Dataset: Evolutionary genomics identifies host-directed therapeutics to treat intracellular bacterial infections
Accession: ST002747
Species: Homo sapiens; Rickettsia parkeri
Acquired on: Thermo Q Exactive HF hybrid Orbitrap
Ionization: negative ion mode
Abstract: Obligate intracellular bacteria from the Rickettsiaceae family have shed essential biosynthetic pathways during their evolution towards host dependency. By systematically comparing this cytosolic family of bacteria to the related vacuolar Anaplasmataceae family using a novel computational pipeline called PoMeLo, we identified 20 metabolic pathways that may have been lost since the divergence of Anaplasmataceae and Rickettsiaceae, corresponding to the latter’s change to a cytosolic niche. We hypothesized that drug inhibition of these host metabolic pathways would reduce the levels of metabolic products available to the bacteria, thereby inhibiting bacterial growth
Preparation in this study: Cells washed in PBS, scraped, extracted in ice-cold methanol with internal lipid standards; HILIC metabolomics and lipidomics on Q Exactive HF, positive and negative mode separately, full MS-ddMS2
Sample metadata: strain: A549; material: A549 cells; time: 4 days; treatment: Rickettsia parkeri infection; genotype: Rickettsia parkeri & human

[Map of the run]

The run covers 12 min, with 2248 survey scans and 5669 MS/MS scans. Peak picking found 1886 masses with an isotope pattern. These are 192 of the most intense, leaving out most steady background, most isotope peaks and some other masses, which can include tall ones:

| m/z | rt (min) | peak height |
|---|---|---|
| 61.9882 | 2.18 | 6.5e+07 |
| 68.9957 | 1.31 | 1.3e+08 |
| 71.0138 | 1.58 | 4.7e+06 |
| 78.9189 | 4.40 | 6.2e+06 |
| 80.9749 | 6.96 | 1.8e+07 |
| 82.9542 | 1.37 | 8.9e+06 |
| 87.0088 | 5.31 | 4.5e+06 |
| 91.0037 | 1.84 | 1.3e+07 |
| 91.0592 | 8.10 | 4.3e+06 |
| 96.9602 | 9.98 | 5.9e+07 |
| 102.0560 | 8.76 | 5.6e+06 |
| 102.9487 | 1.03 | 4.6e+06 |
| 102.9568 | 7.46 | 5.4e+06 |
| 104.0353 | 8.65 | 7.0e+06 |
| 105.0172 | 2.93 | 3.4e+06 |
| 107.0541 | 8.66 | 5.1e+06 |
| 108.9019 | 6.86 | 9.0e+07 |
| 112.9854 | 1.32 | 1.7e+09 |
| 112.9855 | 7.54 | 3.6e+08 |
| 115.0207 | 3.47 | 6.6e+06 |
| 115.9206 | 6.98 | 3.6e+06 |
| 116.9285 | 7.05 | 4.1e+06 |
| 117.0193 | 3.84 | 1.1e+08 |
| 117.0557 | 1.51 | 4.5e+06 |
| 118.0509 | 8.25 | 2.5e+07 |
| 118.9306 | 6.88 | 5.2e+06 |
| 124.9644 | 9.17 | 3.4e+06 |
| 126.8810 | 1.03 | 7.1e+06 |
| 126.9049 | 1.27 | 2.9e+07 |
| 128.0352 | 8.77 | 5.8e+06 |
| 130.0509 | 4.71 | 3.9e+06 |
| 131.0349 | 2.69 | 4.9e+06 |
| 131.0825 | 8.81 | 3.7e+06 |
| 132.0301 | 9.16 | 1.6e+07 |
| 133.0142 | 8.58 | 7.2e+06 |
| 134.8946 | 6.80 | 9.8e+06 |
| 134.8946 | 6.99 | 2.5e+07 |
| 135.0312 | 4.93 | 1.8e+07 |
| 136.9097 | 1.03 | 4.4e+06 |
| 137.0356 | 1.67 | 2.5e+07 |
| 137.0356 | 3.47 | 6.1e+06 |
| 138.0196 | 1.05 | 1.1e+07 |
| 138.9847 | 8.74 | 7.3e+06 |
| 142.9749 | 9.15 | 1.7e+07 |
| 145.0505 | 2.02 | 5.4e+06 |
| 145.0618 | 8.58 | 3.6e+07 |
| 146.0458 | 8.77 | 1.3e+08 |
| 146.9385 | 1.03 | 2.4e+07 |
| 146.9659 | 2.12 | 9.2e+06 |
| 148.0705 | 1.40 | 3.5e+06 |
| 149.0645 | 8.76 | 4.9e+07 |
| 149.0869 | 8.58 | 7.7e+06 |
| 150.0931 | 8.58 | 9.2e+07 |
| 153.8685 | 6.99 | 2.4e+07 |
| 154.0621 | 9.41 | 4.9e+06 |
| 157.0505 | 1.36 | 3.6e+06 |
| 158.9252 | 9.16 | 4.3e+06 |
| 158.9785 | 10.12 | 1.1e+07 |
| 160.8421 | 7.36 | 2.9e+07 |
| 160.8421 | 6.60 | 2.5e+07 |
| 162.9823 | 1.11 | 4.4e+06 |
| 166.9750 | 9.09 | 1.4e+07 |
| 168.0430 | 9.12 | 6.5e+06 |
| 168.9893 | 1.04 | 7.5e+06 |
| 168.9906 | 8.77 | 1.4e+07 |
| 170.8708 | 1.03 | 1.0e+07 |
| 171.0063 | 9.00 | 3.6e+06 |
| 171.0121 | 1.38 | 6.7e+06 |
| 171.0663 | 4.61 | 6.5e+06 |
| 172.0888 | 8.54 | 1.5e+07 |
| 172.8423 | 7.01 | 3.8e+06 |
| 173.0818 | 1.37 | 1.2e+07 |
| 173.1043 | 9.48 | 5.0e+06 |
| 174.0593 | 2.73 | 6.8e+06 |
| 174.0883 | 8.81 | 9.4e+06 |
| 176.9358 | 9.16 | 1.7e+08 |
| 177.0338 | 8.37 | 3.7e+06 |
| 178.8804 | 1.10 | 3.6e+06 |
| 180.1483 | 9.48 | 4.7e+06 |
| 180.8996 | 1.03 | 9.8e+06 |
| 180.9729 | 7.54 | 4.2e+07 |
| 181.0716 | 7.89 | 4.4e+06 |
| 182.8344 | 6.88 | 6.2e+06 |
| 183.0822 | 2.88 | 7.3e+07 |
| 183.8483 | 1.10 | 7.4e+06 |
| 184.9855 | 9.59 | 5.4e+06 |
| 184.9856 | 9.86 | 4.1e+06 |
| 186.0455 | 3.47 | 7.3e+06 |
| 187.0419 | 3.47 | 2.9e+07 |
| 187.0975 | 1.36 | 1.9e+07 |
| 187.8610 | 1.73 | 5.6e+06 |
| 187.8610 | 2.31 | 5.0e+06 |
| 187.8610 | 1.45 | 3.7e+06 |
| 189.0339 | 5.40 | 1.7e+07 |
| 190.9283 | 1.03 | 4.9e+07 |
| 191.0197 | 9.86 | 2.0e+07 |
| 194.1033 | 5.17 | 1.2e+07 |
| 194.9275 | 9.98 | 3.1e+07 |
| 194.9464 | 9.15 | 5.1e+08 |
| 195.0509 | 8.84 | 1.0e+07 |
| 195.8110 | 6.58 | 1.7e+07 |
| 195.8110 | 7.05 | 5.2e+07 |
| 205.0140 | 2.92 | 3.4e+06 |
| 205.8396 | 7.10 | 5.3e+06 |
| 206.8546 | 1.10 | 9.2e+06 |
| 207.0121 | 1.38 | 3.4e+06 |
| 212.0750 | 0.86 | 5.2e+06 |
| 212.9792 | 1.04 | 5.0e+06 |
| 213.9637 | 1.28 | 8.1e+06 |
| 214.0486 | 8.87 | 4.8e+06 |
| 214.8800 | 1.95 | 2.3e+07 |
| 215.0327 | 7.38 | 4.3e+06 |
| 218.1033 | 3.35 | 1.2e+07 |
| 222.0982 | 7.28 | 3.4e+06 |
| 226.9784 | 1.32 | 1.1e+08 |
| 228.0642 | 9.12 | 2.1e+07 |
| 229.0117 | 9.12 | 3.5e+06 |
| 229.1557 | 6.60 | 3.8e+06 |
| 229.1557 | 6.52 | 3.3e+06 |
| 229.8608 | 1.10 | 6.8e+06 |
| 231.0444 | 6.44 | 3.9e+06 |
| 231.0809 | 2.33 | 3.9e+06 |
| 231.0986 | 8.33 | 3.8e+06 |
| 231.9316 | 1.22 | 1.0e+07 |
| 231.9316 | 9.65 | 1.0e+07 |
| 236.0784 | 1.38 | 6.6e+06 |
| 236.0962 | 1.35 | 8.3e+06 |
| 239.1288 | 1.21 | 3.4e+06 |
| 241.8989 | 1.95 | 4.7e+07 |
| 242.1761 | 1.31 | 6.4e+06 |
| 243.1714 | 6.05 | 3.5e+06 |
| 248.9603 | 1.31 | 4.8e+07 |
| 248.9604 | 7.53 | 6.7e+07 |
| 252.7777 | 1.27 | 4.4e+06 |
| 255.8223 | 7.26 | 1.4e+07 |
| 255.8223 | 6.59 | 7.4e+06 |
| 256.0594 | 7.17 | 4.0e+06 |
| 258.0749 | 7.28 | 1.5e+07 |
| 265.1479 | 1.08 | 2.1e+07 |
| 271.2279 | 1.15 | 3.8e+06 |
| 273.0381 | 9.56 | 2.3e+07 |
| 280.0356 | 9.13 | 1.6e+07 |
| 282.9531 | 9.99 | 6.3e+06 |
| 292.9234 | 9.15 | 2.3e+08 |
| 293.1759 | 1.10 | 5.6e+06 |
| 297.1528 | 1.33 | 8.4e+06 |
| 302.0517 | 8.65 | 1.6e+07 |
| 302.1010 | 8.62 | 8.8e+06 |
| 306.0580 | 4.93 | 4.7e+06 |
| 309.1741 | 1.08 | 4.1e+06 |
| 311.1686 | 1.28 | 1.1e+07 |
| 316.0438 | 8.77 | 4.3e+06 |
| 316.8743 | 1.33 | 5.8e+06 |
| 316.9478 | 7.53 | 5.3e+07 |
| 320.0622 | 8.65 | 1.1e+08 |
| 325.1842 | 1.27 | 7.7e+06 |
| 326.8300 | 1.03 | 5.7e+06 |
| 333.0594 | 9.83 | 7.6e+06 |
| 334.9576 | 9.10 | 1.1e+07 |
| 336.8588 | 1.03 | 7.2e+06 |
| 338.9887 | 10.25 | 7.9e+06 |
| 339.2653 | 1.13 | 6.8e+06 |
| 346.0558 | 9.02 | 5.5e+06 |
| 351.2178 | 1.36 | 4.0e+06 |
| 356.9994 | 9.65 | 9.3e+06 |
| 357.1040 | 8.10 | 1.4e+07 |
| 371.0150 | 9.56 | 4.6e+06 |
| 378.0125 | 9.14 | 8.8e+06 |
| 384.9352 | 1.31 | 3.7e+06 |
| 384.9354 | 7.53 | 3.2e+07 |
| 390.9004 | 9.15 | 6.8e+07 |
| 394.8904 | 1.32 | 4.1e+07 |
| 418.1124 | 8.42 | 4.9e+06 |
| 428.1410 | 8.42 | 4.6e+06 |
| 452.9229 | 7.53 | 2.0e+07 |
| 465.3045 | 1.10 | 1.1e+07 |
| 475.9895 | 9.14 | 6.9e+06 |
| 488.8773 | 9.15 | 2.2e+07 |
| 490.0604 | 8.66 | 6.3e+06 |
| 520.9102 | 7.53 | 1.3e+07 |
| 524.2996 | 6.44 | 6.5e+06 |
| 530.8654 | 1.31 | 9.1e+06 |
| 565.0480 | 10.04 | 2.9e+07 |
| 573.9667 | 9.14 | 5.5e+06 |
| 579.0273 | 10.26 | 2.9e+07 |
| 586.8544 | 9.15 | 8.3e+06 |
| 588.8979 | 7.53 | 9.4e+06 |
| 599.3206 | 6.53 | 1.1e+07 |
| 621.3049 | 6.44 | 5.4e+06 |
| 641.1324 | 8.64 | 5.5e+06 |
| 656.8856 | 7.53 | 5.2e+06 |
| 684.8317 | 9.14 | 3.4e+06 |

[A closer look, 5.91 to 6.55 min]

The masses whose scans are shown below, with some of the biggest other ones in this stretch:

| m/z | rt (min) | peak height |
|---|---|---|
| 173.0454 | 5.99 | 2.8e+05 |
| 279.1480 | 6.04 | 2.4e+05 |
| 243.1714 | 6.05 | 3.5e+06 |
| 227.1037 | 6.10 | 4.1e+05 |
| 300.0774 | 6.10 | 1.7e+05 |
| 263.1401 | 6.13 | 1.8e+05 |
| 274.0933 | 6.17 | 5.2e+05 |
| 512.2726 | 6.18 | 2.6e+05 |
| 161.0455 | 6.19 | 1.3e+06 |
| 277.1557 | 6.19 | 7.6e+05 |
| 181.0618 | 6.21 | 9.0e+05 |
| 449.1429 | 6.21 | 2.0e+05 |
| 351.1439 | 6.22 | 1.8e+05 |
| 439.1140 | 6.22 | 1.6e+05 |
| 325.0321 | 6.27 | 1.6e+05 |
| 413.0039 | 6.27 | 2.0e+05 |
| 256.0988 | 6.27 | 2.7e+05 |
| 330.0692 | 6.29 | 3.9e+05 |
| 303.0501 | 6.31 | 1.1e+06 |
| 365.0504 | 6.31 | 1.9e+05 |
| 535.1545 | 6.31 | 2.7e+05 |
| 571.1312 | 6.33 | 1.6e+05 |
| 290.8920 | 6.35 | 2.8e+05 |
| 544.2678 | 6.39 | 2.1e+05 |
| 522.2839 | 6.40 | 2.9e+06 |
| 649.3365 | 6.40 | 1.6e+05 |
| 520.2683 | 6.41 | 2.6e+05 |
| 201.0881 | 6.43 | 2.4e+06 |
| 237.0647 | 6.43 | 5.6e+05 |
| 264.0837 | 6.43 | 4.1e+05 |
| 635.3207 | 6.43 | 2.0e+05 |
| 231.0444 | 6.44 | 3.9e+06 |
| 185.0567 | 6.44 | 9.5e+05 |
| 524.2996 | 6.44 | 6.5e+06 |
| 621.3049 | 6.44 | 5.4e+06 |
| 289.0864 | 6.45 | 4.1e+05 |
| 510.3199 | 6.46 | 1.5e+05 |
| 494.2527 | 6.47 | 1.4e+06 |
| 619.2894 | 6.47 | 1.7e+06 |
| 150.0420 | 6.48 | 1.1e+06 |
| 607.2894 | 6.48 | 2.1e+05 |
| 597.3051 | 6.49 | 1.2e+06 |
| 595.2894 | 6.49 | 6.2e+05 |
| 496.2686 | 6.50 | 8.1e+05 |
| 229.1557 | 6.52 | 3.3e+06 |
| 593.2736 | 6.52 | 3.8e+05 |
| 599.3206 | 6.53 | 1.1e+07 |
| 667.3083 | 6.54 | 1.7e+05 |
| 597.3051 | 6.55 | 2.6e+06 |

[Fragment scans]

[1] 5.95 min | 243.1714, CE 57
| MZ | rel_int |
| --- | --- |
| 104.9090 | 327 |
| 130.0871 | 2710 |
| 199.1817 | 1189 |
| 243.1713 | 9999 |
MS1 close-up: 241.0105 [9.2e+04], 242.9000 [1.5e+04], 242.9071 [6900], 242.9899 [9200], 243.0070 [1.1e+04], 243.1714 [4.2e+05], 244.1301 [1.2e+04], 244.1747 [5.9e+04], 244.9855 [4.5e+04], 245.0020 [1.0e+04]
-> Likely formula C12H24N2O3 ([M-H]-, ion C12H23N2O3-). Class: Carboxylic acids and derivatives.
Assigned peaks:
  130.0871: C6H12NO2- loss of C6H11NO
  199.1817: C11H23N2O- loss of CO2
  243.1713: C12H23N2O3- precursor

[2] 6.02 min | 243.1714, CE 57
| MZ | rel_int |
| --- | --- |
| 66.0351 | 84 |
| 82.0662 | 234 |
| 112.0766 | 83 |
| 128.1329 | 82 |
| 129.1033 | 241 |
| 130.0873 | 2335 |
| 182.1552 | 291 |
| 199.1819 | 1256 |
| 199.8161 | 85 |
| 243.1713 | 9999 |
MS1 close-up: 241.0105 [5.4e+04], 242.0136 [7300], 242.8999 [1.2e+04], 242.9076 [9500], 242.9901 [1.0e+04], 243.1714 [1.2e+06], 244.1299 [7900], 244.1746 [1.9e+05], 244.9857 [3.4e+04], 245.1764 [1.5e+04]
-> Ion formula C12H23N2O3-; adduct and structure open. Class: Carboxylic acids and derivatives.
Assigned peaks:
  82.0662: C5H8N- loss of C7H15NO3
  129.1033: C6H13N2O- loss of C6H10O2
  130.0873: C6H12NO2- loss of C6H11NO
  182.1552: C11H20NO- loss of CH3NO2
  199.1819: C11H23N2O- loss of CO2
  243.1713: C12H23N2O3- precursor

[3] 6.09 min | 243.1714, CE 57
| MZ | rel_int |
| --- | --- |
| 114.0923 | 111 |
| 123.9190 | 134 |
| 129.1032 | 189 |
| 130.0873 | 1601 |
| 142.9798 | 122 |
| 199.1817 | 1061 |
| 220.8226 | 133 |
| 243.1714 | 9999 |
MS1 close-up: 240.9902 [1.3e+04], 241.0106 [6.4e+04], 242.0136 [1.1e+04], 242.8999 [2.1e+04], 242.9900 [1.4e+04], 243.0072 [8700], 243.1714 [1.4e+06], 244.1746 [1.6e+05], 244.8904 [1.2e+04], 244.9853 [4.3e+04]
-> Ion formula C12H23N2O3-; adduct and structure open. Class: Carboxylic acids and derivatives.
Assigned peaks:
  114.0923: C6H12NO- loss of C6H11NO2
  129.1032: C6H13N2O- loss of C6H10O2
  130.0873: C6H12NO2- loss of C6H11NO
  199.1817: C11H23N2O- loss of CO2
  243.1714: C12H23N2O3- precursor

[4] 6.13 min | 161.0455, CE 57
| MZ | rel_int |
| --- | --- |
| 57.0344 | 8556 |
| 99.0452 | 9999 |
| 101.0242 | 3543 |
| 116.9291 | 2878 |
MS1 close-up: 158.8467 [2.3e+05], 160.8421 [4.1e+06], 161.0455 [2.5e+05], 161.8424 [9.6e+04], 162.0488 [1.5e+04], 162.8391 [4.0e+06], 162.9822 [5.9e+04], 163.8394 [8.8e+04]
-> Ion formula C6H9O5-; adduct and structure open.
Assigned peaks:
  57.0344: C3H5O- loss of C3H4O4
  99.0452: C5H7O2- loss of CH2O3
  101.0242: C4H5O3- loss of C2H4O2

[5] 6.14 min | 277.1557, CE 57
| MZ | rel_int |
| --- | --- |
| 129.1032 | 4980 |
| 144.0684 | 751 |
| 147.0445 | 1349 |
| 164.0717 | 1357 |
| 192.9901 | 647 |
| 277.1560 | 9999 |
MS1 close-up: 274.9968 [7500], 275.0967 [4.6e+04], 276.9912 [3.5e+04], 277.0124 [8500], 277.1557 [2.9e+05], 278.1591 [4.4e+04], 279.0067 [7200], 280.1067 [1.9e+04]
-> Ion formula C15H21N2O3-; adduct and structure open. Class: Carboxylic acids and derivatives.
Assigned peaks:
  129.1032: C6H13N2O- loss of C9H8O2
  144.0684: C9H8N2-•
  147.0445: C9H7O2- loss of C6H14N2O
  164.0717: C9H10NO2- loss of C6H11NO
  277.1560: C15H21N2O3- precursor

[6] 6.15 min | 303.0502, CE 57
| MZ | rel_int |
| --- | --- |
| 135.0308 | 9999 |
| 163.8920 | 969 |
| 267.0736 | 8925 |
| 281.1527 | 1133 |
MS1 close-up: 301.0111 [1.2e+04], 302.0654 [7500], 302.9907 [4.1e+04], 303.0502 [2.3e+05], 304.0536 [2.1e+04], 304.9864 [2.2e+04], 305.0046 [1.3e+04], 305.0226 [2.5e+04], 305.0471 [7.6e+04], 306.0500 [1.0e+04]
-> Ion formula C10H12ClN4O5-; adduct and structure open.
Assigned peaks:
  267.0736: C10H11N4O5- loss of HCl

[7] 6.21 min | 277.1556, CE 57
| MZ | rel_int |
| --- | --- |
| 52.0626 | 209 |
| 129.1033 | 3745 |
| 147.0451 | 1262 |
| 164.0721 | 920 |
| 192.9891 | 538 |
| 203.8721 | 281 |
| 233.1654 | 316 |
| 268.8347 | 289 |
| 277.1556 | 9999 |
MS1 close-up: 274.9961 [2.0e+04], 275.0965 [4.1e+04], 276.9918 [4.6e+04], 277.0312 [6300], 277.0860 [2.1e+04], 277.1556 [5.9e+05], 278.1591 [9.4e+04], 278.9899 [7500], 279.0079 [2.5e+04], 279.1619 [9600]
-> Ion formula C15H21N2O3-; adduct and structure open. Class: Carboxylic acids and derivatives.
Assigned peaks:
  129.1033: C6H13N2O- loss of C9H8O2
  147.0451: C9H7O2- loss of C6H14N2O
  164.0721: C9H10NO2- loss of C6H11NO
  233.1654: C14H21N2O- loss of CO2
  277.1556: C15H21N2O3- precursor

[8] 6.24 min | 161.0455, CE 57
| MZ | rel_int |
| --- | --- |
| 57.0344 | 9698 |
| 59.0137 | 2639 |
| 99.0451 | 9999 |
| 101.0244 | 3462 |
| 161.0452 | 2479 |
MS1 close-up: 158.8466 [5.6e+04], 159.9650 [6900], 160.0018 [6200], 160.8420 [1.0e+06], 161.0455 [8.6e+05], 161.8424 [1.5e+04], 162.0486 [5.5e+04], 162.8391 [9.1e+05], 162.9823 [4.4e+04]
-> Ion formula C6H9O5-; adduct and structure open. Class: Fatty Acyls.
Assigned peaks:
  57.0344: C3H5O- loss of C3H4O4
  59.0137: C2H3O2- loss of C4H6O3
  99.0451: C5H7O2- loss of CH2O3
  101.0244: C4H5O3- loss of C2H4O2
  161.0452: C6H9O5- precursor

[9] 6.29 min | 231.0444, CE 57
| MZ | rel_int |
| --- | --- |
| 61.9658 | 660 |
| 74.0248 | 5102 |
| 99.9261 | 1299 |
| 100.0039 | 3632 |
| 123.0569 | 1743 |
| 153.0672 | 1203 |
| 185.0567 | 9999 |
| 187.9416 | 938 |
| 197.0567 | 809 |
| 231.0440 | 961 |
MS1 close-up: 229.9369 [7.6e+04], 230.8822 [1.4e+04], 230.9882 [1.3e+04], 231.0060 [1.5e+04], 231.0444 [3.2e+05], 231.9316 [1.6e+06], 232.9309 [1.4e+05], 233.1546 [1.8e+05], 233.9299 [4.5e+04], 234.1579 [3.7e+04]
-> Likely formula C8H12N2O4S ([M-H]-, ion C8H11N2O4S-). Class: Carboxylic acids and derivatives.
Assigned peaks:
  74.0248: C2H4NO2- loss of C6H7NO2S
  100.0039: C3H2NO3- loss of C5H9NOS
  123.0569: C6H7N2O- loss of C2H4O3S
  153.0672: C7H9N2O2- loss of CH2O2S
  185.0567: C7H9N2O4- loss of CH2S
  197.0567: C8H9N2O4- loss of H2S
  231.0440: C8H11N2O4S- precursor

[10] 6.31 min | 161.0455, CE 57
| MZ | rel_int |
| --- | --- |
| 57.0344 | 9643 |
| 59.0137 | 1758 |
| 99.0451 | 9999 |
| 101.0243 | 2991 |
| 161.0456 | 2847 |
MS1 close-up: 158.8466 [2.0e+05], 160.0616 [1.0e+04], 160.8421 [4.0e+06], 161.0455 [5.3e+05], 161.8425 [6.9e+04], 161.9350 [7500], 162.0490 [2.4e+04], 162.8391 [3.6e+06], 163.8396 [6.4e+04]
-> Ion formula C6H9O5-; adduct and structure open. Class: Fatty Acyls.
Assigned peaks:
  57.0344: C3H5O- loss of C3H4O4
  59.0137: C2H3O2- loss of C4H6O3
  99.0451: C5H7O2- loss of CH2O3
  101.0243: C4H5O3- loss of C2H4O2
  161.0456: C6H9O5- precursor

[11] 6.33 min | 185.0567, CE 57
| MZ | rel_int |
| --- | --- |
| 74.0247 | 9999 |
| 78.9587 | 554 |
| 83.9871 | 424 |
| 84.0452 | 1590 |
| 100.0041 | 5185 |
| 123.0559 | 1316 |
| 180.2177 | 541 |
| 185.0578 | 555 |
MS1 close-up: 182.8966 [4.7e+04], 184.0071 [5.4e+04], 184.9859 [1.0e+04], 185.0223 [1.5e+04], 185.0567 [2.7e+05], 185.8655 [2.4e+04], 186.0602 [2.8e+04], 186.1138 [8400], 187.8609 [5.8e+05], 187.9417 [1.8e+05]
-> Comes out with scan 9, whose fragments include this mass, so it may be a piece formed before the scan. From this scan alone: Ion formula C7H9N2O4-; adduct and structure open. Class: Carboxylic acids and derivatives.
Assigned peaks:
  74.0247: C2H4NO2- loss of C5H5NO2
  84.0452: C4H6NO- loss of C3H3NO3
  100.0041: C3H2NO3- loss of C4H7NO
  123.0559: C6H7N2O- loss of CH2O3
  185.0578: C7H9N2O4- precursor

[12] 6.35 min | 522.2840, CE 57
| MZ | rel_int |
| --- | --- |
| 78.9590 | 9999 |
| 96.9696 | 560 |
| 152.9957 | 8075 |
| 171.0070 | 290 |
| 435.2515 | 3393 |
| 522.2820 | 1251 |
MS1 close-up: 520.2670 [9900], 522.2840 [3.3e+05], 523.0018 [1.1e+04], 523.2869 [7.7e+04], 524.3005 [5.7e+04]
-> Lipid LPS 18:1 (C24H46NO9P, [M-H]-), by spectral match. Compound class: lysophosphatidylserine.
Assigned peaks:
  78.9590: O3P-
  96.9696: H2O4P-
  152.9957: C3H6O5P-
  171.0070: C3H8O6P-
  435.2515: C21H40O7P- loss of C3H5NO2
  522.2820: C24H45NO9P- precursor

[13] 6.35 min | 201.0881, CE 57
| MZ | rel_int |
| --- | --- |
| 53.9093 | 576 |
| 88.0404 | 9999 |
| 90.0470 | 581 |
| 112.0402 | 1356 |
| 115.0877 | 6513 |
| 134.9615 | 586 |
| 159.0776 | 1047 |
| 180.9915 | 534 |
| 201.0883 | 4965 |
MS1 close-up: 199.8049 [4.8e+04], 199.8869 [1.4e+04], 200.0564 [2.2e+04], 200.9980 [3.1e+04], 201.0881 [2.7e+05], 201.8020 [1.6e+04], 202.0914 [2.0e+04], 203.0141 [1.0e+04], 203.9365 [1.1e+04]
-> Ion formula C8H13N2O4-; adduct and structure open. Class: Carboxylic acids and derivatives.
Assigned peaks:
  88.0404: C3H6NO2- loss of C5H7NO2
  112.0402: C5H6NO2- loss of C3H7NO2
  115.0877: C5H11N2O- loss of C3H2O3
  159.0776: C6H11N2O3- loss of C2H2O
  201.0883: C8H13N2O4- precursor

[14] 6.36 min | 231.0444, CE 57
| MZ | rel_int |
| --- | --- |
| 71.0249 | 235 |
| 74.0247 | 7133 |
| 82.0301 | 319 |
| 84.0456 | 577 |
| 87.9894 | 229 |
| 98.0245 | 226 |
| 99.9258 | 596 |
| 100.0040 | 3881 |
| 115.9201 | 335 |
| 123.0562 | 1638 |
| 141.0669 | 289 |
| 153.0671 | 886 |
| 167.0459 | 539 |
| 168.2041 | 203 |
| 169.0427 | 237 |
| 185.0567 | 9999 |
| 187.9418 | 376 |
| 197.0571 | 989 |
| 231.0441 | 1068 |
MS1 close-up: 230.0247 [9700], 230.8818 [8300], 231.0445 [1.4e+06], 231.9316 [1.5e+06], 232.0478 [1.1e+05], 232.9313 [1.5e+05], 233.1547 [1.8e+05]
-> Likely formula C8H12N2O4S ([M-H]-, ion C8H11N2O4S-).
Assigned peaks:
  74.0247: C2H4NO2- loss of C6H7NO2S
  84.0456: C4H6NO- loss of C4H5NO3S
  100.0040: C3H2NO3- loss of C5H9NOS
  123.0562: C6H7N2O- loss of C2H4O3S
  153.0671: C7H9N2O2- loss of CH2O2S
  167.0459: C7H7N2O3- loss of CH4OS
  185.0567: C7H9N2O4- loss of CH2S
  197.0571: C8H9N2O4- loss of H2S
  231.0441: C8H11N2O4S- precursor

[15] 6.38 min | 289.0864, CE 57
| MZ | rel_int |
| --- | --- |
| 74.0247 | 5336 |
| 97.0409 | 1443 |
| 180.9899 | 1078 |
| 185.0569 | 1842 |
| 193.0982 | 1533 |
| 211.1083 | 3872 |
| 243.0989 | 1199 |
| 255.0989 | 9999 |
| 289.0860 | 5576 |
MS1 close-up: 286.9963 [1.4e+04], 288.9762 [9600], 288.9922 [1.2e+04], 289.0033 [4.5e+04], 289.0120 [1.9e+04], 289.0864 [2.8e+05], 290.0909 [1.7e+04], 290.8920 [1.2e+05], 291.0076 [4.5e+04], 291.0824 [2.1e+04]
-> Likely formula C11H18N2O5S ([M-H]-, ion C11H17N2O5S-). Class: Carboxylic acids and derivatives.
Candidates for C11H18N2O5S [M-H]-, with the chance of each:
  CC(=O)CCCC(=O)NC(CS)C(=O)NCC(=O)O, p=0.07
  CC(C=O)CCC(=O)NC(CS)C(=O)NCC(=O)O, p=0.04
  something else, p=0.89
Assigned peaks:
  74.0247: C2H4NO2-
  97.0409: C4H5N2O- loss of C7H12O4S
  185.0569: C7H9N2O4- loss of C4H8OS
  193.0982: C10H13N2O2- loss of CH4O3S
  211.1083: C10H15N2O3- loss of CH2O2S
  243.0989: C10H15N2O5- loss of CH2S
  255.0989: C11H15N2O5- loss of H2S
  289.0860: C11H17N2O5S- precursor

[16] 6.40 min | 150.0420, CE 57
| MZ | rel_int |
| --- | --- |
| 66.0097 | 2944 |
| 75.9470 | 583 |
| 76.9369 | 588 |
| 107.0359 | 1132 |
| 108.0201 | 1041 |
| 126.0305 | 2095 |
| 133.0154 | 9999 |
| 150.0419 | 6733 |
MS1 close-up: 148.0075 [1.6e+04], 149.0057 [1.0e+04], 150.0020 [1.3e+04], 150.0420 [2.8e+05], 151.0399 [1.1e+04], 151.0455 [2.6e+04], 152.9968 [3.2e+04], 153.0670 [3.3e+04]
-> C5H5N5O, seen as [M-H]-. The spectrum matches guanine, Nc1nc2nc[nH]c2c(=O)[nH]1 (MSI level 2).
Assigned peaks:
  107.0359: C4H3N4- loss of HNCO
  108.0201: C4H2N3O- loss of CH2N2
  150.0419: C5H4N5O- precursor

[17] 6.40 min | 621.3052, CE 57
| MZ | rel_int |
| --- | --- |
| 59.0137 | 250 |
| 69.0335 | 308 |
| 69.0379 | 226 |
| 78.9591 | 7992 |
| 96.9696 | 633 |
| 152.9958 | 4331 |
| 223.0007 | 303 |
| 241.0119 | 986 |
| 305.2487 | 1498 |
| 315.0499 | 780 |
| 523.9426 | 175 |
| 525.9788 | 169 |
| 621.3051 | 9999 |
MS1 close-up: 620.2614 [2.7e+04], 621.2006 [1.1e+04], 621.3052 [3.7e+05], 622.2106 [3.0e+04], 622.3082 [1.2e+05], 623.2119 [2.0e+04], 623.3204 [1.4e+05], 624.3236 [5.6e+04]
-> Fragments are those of a lysophosphatidylinositol. Mass fits LPI 20:3, C29H51O12P, as [M-H]-.
Assigned peaks:
  78.9591: O3P-
  96.9696: H2O4P-
  152.9958: C3H6O5P-
  241.0119: C6H10O8P-
  305.2487: C20H33O2-
  315.0499: C16H11O7-
  621.3051: C29H50O12P- precursor

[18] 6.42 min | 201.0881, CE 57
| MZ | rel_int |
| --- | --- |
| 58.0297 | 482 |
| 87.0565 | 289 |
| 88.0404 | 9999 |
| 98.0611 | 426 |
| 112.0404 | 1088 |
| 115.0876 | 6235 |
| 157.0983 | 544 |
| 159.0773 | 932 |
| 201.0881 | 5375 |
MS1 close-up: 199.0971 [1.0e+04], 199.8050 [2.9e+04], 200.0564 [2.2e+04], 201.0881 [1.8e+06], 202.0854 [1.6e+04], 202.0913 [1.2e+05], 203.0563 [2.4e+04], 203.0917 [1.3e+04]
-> Ion formula C8H13N2O4-; adduct and structure open. Class: Carboxylic acids and derivatives.
Assigned peaks:
  58.0297: C2H4NO- loss of C6H9NO3
  88.0404: C3H6NO2- loss of C5H7NO2
  98.0611: C5H8NO- loss of C3H5NO3
  112.0404: C5H6NO2- loss of C3H7NO2
  115.0876: C5H11N2O- loss of C3H2O3
  157.0983: C7H13N2O2- loss of CO2
  159.0773: C6H11N2O3- loss of C2H2O
  201.0881: C8H13N2O4- precursor

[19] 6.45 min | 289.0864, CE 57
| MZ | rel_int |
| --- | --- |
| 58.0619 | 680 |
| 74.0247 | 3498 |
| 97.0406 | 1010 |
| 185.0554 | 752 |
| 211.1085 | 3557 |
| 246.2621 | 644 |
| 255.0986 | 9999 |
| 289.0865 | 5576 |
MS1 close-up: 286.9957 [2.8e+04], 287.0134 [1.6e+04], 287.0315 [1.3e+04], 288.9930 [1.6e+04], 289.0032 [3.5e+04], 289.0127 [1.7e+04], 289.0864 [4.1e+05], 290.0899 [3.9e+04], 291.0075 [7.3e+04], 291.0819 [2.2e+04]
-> Likely formula C11H18N2O5S ([M-H]-, ion C11H17N2O5S-). Class: Carboxylic acids and derivatives.
Candidates for C11H18N2O5S [M-H]-, with the chance of each:
  CC(=O)CCCC(=O)NC(CS)C(=O)NCC(=O)O, p=0.07
  CC(C=O)CCC(=O)NC(CS)C(=O)NCC(=O)O, p=0.04
  something else, p=0.89
Assigned peaks:
  74.0247: C2H4NO2-
  97.0406: C4H5N2O- loss of C7H12O4S
  211.1085: C10H15N2O3- loss of CH2O2S
  255.0986: C11H15N2O5- loss of H2S
  289.0865: C11H17N2O5S- precursor

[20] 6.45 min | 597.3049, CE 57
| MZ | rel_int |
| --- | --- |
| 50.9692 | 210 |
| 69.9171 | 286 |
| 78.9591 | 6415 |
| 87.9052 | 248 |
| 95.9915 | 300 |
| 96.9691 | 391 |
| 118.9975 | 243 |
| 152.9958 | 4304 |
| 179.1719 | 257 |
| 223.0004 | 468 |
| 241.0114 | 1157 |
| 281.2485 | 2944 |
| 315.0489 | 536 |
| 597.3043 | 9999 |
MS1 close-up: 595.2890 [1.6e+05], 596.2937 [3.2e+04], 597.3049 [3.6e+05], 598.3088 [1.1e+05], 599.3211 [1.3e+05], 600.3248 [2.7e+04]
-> Level 3: LPI 18:1 | C27H51O12P | [M-H]-.
Assigned peaks:
  78.9591: O3P-
  96.9691: H2O4P-
  152.9958: C3H6O5P-
  223.0004: C6H8O7P-
  241.0114: C6H10O8P-
  281.2485: C18H33O2-
  315.0489: C9H16O10P-
  597.3043: C27H50O12P- precursor

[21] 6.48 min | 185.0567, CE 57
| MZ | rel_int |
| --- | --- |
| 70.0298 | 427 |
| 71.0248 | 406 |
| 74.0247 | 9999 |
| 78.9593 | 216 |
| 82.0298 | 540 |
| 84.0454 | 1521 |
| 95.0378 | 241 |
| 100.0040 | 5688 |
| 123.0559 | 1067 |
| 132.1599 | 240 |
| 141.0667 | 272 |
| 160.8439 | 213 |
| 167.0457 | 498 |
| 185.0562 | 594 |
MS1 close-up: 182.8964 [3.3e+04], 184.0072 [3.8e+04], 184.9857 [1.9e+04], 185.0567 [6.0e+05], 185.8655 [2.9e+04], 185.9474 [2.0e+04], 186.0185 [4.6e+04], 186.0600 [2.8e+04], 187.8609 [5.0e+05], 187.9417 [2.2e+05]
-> Appears at about the same time as scan 9, which has this ion among its fragments, so it may be a piece broken off in the ion source. From this scan alone: Ion formula C7H9N2O4-; adduct and structure open. Class: Carboxylic acids and derivatives. Possibly formed in the source.
Assigned peaks:
  70.0298: C3H4NO- loss of C4H5NO3
  71.0248: C2H3N2O- loss of C5H6O3
  74.0247: C2H4NO2- loss of C5H5NO2
  82.0298: C4H4NO- loss of C3H5NO3
  84.0454: C4H6NO- loss of C3H3NO3
  100.0040: C3H2NO3- loss of C4H7NO
  123.0559: C6H7N2O- loss of CH2O3
  167.0457: C7H7N2O3- loss of H2O
  185.0562: C7H9N2O4- precursor

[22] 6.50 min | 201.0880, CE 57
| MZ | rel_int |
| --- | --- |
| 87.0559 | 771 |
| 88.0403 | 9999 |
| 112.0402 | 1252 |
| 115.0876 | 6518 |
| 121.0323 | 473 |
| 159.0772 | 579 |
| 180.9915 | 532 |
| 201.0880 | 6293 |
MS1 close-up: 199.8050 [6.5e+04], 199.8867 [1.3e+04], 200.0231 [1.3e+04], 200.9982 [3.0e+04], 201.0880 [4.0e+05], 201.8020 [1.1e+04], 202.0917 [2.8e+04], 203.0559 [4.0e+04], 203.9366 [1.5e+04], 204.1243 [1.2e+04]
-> Ion formula C8H13N2O4-; adduct and structure open. Class: Carboxylic acids and derivatives.
Assigned peaks:
  87.0559: C3H7N2O- loss of C5H6O3
  88.0403: C3H6NO2- loss of C5H7NO2
  112.0402: C5H6NO2- loss of C3H7NO2
  115.0876: C5H11N2O- loss of C3H2O3
  159.0772: C6H11N2O3- loss of C2H2O
  201.0880: C8H13N2O4- precursor

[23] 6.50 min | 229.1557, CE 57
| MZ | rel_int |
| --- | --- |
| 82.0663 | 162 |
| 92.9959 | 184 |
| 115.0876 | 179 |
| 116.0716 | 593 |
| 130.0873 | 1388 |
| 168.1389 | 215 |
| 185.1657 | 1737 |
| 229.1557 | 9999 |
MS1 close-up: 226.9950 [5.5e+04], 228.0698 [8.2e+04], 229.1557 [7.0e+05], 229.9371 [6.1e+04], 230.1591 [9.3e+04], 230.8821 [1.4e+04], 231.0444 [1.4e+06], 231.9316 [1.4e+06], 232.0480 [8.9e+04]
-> Likely formula C11H22N2O3 ([M-H]-, ion C11H21N2O3-). Class: Carboxylic acids and derivatives.
Candidates for C11H22N2O3 [M-H]-, with the chance of each:
  Valylleucine, CC(C)CC(NC(=O)C(N)C(C)C)C(=O)O, p=0.24
  ValylIsoleucine, CCC(C)C(NC(=O)C(N)C(C)C)C(=O)O, p=0.15
  Leucylvaline, CC(C)CC(N)C(=O)NC(C(=O)O)C(C)C, p=0.03
  something else, p=0.58
Assigned peaks:
  82.0663: C5H8N- loss of C6H13NO3
  115.0876: C5H11N2O- loss of C6H10O2
  116.0716: C5H10NO2- loss of C6H11NO
  130.0873: C6H12NO2- loss of C5H9NO
  168.1389: C10H18NO- loss of CH3NO2
  185.1657: C10H21N2O- loss of CO2
  229.1557: C11H21N2O3- precursor

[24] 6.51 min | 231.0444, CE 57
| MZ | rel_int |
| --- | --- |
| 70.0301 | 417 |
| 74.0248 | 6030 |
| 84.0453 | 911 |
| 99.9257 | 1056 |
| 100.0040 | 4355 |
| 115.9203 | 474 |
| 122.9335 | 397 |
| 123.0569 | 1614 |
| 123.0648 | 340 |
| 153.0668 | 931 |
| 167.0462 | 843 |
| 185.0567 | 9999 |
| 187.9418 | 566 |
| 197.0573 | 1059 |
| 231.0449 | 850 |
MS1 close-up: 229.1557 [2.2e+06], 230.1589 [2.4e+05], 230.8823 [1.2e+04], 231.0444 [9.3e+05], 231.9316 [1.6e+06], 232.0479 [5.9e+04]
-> Likely formula C8H12N2O4S ([M-H]-, ion C8H11N2O4S-).
Assigned peaks:
  70.0301: C3H4NO- loss of C5H7NO3S
  74.0248: C2H4NO2- loss of C6H7NO2S
  84.0453: C4H6NO- loss of C4H5NO3S
  100.0040: C3H2NO3- loss of C5H9NOS
  123.0569: C6H7N2O- loss of C2H4O3S
  153.0668: C7H9N2O2- loss of CH2O2S
  167.0462: C7H7N2O3- loss of CH4OS
  185.0567: C7H9N2O4- loss of CH2S
  197.0573: C8H9N2O4- loss of H2S
  231.0449: C8H11N2O4S- precursor

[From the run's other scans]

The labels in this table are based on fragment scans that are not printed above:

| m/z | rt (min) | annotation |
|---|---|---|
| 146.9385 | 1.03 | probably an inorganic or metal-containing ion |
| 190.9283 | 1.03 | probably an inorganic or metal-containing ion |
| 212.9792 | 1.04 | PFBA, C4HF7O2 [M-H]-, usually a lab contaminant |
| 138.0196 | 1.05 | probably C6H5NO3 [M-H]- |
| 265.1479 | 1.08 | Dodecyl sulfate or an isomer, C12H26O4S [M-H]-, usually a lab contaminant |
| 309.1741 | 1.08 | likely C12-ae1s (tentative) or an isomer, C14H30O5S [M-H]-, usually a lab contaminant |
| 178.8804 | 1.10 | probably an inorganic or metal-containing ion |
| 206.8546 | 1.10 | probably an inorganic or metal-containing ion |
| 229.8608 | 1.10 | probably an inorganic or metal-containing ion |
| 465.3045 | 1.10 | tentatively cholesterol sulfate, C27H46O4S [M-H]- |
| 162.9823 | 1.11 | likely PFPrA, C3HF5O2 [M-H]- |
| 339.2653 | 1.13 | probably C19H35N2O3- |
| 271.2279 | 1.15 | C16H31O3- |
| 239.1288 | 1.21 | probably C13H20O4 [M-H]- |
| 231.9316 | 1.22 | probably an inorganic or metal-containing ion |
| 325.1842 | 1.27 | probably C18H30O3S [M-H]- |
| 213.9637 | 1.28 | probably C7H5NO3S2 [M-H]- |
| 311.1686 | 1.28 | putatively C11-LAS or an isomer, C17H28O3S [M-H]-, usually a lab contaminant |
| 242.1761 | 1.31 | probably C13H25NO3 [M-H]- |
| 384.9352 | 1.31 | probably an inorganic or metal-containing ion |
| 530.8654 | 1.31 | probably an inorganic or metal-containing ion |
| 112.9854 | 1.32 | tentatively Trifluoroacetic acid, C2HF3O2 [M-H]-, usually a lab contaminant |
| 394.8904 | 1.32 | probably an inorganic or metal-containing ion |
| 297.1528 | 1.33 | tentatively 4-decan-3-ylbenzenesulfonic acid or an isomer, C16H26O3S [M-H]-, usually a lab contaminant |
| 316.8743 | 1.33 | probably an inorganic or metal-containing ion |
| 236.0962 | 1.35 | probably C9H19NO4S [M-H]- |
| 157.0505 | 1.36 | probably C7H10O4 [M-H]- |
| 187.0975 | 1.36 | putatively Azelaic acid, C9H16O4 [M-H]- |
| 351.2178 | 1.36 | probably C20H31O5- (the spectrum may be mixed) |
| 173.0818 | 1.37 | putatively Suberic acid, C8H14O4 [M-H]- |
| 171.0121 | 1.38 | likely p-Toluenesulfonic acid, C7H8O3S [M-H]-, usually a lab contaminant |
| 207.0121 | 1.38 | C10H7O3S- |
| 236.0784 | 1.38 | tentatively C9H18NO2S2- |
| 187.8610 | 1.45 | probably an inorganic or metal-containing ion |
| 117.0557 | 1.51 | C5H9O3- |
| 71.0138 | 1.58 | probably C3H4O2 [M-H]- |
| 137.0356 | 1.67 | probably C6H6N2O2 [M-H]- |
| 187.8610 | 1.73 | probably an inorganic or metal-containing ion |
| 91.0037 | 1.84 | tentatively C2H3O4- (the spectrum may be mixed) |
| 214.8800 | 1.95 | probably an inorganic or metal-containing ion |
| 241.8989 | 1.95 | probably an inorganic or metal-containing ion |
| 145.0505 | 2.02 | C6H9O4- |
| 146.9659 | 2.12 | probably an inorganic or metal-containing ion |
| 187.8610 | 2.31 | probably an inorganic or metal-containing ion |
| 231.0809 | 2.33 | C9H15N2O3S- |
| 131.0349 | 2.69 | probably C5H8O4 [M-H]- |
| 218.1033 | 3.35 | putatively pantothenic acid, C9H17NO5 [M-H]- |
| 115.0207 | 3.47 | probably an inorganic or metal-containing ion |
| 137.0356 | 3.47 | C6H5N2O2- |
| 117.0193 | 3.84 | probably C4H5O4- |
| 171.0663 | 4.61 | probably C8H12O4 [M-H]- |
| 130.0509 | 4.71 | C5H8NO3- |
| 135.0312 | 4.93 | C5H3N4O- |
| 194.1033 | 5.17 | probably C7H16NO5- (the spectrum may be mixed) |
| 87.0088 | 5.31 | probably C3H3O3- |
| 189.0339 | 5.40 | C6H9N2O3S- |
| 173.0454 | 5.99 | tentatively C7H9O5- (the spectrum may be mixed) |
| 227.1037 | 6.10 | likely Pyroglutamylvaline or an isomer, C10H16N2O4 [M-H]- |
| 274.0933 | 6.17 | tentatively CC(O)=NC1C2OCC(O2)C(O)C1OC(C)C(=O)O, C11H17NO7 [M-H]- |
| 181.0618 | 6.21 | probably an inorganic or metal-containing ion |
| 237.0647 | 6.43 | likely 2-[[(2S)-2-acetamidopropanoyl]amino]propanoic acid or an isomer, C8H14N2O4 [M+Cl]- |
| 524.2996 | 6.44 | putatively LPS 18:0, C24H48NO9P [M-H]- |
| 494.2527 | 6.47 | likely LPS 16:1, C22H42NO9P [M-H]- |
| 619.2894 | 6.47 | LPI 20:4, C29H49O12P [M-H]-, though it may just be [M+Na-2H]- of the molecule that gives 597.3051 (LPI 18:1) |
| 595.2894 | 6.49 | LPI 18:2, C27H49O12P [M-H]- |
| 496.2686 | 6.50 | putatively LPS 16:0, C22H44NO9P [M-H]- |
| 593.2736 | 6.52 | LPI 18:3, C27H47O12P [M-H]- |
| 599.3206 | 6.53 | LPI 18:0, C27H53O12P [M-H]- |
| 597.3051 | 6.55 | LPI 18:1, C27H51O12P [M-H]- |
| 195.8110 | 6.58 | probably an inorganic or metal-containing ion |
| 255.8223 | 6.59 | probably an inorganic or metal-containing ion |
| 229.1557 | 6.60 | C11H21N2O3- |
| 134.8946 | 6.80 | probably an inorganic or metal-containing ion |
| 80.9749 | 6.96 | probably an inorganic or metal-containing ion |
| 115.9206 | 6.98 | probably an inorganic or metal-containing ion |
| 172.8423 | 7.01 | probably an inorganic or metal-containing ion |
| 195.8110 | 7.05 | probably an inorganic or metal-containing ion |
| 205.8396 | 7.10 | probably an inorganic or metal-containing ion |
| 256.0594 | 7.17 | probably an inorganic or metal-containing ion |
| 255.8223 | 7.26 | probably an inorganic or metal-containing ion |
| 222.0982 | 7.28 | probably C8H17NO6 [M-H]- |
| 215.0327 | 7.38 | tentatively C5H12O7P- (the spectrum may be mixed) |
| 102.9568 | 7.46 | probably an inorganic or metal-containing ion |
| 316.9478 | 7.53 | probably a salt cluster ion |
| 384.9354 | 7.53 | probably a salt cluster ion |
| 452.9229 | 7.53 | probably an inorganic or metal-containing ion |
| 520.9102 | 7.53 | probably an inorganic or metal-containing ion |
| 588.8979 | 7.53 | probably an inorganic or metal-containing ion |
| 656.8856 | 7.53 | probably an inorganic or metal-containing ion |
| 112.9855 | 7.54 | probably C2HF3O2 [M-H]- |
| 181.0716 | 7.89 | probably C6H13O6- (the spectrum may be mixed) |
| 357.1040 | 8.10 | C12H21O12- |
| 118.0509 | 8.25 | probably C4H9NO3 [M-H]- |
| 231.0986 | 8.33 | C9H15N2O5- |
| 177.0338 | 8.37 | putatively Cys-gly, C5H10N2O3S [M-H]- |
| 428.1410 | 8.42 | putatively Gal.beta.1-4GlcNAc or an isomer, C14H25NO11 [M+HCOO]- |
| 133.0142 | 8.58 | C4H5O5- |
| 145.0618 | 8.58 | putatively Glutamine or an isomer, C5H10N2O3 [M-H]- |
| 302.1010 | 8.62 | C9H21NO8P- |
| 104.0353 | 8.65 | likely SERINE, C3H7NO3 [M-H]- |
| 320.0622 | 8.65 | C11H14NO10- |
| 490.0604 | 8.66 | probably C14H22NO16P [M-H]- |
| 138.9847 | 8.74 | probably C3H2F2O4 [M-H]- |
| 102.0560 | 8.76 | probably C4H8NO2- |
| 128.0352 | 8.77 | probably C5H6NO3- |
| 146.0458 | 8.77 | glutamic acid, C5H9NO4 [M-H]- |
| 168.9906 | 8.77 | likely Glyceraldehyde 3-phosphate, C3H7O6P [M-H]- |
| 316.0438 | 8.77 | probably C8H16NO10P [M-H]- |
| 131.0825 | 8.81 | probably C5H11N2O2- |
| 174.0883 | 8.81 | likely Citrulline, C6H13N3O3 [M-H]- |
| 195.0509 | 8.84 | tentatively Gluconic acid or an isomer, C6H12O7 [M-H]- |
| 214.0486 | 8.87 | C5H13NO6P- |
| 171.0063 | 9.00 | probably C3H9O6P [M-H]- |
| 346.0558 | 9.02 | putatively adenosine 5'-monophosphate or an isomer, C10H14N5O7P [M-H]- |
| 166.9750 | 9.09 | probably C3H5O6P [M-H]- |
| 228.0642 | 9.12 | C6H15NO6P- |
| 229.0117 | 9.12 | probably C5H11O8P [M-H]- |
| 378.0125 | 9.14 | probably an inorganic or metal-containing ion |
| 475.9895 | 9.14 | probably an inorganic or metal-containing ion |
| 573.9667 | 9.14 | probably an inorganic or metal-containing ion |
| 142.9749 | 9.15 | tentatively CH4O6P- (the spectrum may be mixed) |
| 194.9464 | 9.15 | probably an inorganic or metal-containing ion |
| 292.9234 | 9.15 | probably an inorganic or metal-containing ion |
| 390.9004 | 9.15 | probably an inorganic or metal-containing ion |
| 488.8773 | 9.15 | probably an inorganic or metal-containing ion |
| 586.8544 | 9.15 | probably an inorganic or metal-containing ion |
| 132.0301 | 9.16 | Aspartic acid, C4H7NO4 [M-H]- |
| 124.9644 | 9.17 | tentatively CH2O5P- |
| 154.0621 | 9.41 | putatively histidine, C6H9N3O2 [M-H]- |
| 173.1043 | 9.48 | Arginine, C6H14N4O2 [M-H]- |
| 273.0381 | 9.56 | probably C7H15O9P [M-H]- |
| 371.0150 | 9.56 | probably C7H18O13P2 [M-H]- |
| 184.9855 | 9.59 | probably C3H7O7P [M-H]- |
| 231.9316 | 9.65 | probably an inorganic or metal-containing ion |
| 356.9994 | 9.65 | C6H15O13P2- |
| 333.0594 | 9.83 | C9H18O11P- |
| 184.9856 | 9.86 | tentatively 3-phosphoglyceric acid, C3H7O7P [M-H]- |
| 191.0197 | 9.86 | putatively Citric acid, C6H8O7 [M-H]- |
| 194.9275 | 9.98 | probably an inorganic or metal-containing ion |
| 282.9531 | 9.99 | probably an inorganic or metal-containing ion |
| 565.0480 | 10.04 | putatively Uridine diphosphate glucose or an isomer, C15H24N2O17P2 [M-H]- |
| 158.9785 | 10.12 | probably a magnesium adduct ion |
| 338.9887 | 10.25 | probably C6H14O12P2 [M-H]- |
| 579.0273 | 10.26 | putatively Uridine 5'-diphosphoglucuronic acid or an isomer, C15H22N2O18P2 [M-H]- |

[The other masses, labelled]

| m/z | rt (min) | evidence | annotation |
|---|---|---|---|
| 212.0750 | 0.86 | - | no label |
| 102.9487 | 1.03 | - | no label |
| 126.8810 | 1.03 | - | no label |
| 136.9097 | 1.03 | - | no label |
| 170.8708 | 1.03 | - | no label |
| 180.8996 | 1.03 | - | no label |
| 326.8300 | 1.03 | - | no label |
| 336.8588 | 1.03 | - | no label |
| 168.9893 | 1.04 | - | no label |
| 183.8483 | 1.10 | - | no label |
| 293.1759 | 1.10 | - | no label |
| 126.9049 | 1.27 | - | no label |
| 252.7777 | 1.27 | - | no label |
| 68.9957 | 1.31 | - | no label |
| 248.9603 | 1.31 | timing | probably [2M+Na-2H]- of the molecule that gives 112.9854 (tentatively Trifluoroacetic acid), usually a lab contaminant |
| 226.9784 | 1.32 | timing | probably [2M-H]- of the molecule that gives 112.9854 (tentatively Trifluoroacetic acid), usually a lab contaminant |
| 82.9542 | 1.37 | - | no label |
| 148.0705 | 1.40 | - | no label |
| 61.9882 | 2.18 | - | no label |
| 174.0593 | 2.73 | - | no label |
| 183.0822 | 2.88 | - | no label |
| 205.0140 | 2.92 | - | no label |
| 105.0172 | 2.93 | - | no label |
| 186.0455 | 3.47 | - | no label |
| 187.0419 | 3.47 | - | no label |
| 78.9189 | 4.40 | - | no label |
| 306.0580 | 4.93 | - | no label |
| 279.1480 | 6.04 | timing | probably [M+Cl]- of the molecule that gives 243.1714 (C12H24N2O3) |
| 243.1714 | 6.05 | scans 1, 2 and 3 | probably C12H24N2O3 [M-H]- |
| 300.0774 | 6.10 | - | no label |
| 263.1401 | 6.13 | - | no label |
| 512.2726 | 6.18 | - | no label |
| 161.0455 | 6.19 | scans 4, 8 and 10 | C6H9O5- |
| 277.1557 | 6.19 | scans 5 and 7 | C15H21N2O3- |
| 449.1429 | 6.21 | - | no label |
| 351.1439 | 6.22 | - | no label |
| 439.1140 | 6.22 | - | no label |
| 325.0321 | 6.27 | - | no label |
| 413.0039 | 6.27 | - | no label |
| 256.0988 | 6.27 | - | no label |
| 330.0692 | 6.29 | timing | probably [M+NO3]- of the molecule that gives 303.0501 (C10H12N4O5) |
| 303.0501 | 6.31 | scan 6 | C10H12ClN4O5-, which with 330.0692 and 535.1545 fits [M+Cl]- of C10H12N4O5 |
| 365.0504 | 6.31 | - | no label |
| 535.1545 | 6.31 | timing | probably [2M-H]- of the molecule that gives 303.0501 (C10H12N4O5) |
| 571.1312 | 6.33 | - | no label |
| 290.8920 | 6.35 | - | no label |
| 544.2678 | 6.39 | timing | probably [M+Na-2H]- of the molecule that gives 522.2839 (putatively LPS 18:1) |
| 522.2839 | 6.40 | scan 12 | putatively LPS 18:1, C24H46NO9P [M-H]- |
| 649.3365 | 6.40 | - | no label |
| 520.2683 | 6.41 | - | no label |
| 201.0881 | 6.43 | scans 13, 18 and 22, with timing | probably [M-H]- of the molecule that gives 237.0647 (C8H14N2O4) |
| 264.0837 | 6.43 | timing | probably [M+NO3]- of the molecule that gives 237.0647 (C8H14N2O4) |
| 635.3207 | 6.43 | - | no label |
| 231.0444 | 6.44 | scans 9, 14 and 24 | probably C8H12N2O4S [M-H]- |
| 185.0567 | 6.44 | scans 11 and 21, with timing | C7H9N2O4-, probably an in-source fragment of the molecule that gives 231.0444 (C8H12N2O4S) |
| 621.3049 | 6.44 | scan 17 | LPI 20:3, C29H51O12P [M-H]- |
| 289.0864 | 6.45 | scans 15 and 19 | probably C11H18N2O5S [M-H]- |
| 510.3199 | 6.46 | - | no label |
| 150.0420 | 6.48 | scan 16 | putatively guanine, C5H5N5O [M-H]- |
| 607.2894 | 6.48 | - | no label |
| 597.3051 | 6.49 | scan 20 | LPI 18:1, C27H51O12P [M-H]- |
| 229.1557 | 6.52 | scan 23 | probably C11H22N2O3 [M-H]- |
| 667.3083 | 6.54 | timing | probably [M-H+HCOONa]- of the molecule that gives 599.3206 (LPI 18:0) |
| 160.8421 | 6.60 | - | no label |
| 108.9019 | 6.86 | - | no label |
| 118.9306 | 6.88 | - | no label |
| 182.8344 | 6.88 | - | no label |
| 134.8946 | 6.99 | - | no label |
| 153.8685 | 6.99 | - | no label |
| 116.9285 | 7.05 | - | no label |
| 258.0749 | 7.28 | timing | probably [M+Cl]- of the molecule that gives 222.0982 (C8H17NO6) |
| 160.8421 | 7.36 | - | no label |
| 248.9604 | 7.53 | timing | probably [2M+Na-2H]- of the molecule that gives 112.9855 (C2HF3O2) |
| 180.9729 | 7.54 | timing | probably [M-H+HCOONa]- of the molecule that gives 112.9855 (C2HF3O2) |
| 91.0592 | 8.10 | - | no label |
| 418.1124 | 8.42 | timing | probably [M+Cl]- of the molecule that gives 428.1410 (putatively Gal.beta.1-4GlcNAc or an isomer) |
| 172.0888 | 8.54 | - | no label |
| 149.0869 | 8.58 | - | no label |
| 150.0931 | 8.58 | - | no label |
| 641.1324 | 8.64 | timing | probably [2M-H]- of the molecule that gives 320.0622 (C11H15NO10) |
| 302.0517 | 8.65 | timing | probably [M-H-H2O]- of the molecule that gives 320.0622 (C11H15NO10) |
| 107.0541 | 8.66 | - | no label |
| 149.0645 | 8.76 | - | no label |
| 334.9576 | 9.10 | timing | probably [2M-H]- of the molecule that gives 166.9750 (C3H5O6P) |
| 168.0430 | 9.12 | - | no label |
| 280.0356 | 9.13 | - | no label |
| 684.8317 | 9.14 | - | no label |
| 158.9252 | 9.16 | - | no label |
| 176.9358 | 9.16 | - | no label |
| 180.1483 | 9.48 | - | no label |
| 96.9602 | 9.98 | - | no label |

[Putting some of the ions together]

- At 1.32 min, 3 masses probably come from one molecule, tentatively Trifluoroacetic acid (C2HF3O2), usually a lab contaminant: 112.9854 [M-H]-, 226.9784 [2M-H]- and 248.9603 [2M+Na-2H]-.
- At 6.05 min, 2 masses probably come from one molecule, C12H24N2O3: 243.1714 [M-H]- and 279.1480 [M+Cl]-.
- At 6.31 min, 3 masses probably come from one molecule, C10H12N4O5: 303.0501 [M+Cl]-, 330.0692 [M+NO3]- and 535.1545 [2M-H]-.
- At 6.40 min, 2 masses probably come from one molecule, putatively LPS 18:1 (C24H46NO9P): 522.2839 [M-H]- and 544.2678 [M+Na-2H]-.
- At 6.43 min, 3 masses probably come from one molecule, likely 2-[[(2S)-2-acetamidopropanoyl]amino]propanoic acid or an isomer (C8H14N2O4): 237.0647 [M+Cl]-, 201.0881 [M-H]- and 264.0837 [M+NO3]-.
- At 6.44 min, 2 masses probably come from one molecule, C8H12N2O4S: 231.0444 [M-H]- and 185.0567 fragment.
- At 6.53 min, 2 masses probably come from one molecule, LPI 18:0 (C27H53O12P): 599.3206 [M-H]- and 667.3083 [M-H+HCOONa]-.
- At 7.28 min, 2 masses probably come from one molecule, C8H17NO6: 222.0982 [M-H]- and 258.0749 [M+Cl]-.
- At 7.54 min, 3 masses probably come from one molecule, C2HF3O2: 112.9855 [M-H]-, 180.9729 [M-H+HCOONa]- and 248.9604 [2M+Na-2H]-.
- At 8.42 min, 2 masses probably come from one molecule, putatively Gal.beta.1-4GlcNAc or an isomer (C14H25NO11): 428.1410 [M+HCOO]- and 418.1124 [M+Cl]-.
- At 8.65 min, 3 masses probably come from one molecule, C11H15NO10: 320.0622 [M-H]-, 302.0517 [M-H-H2O]- and 641.1324 [2M-H]-.
- At 9.09 min, 2 masses probably come from one molecule, C3H5O6P: 166.9750 [M-H]- and 334.9576 [2M-H]-.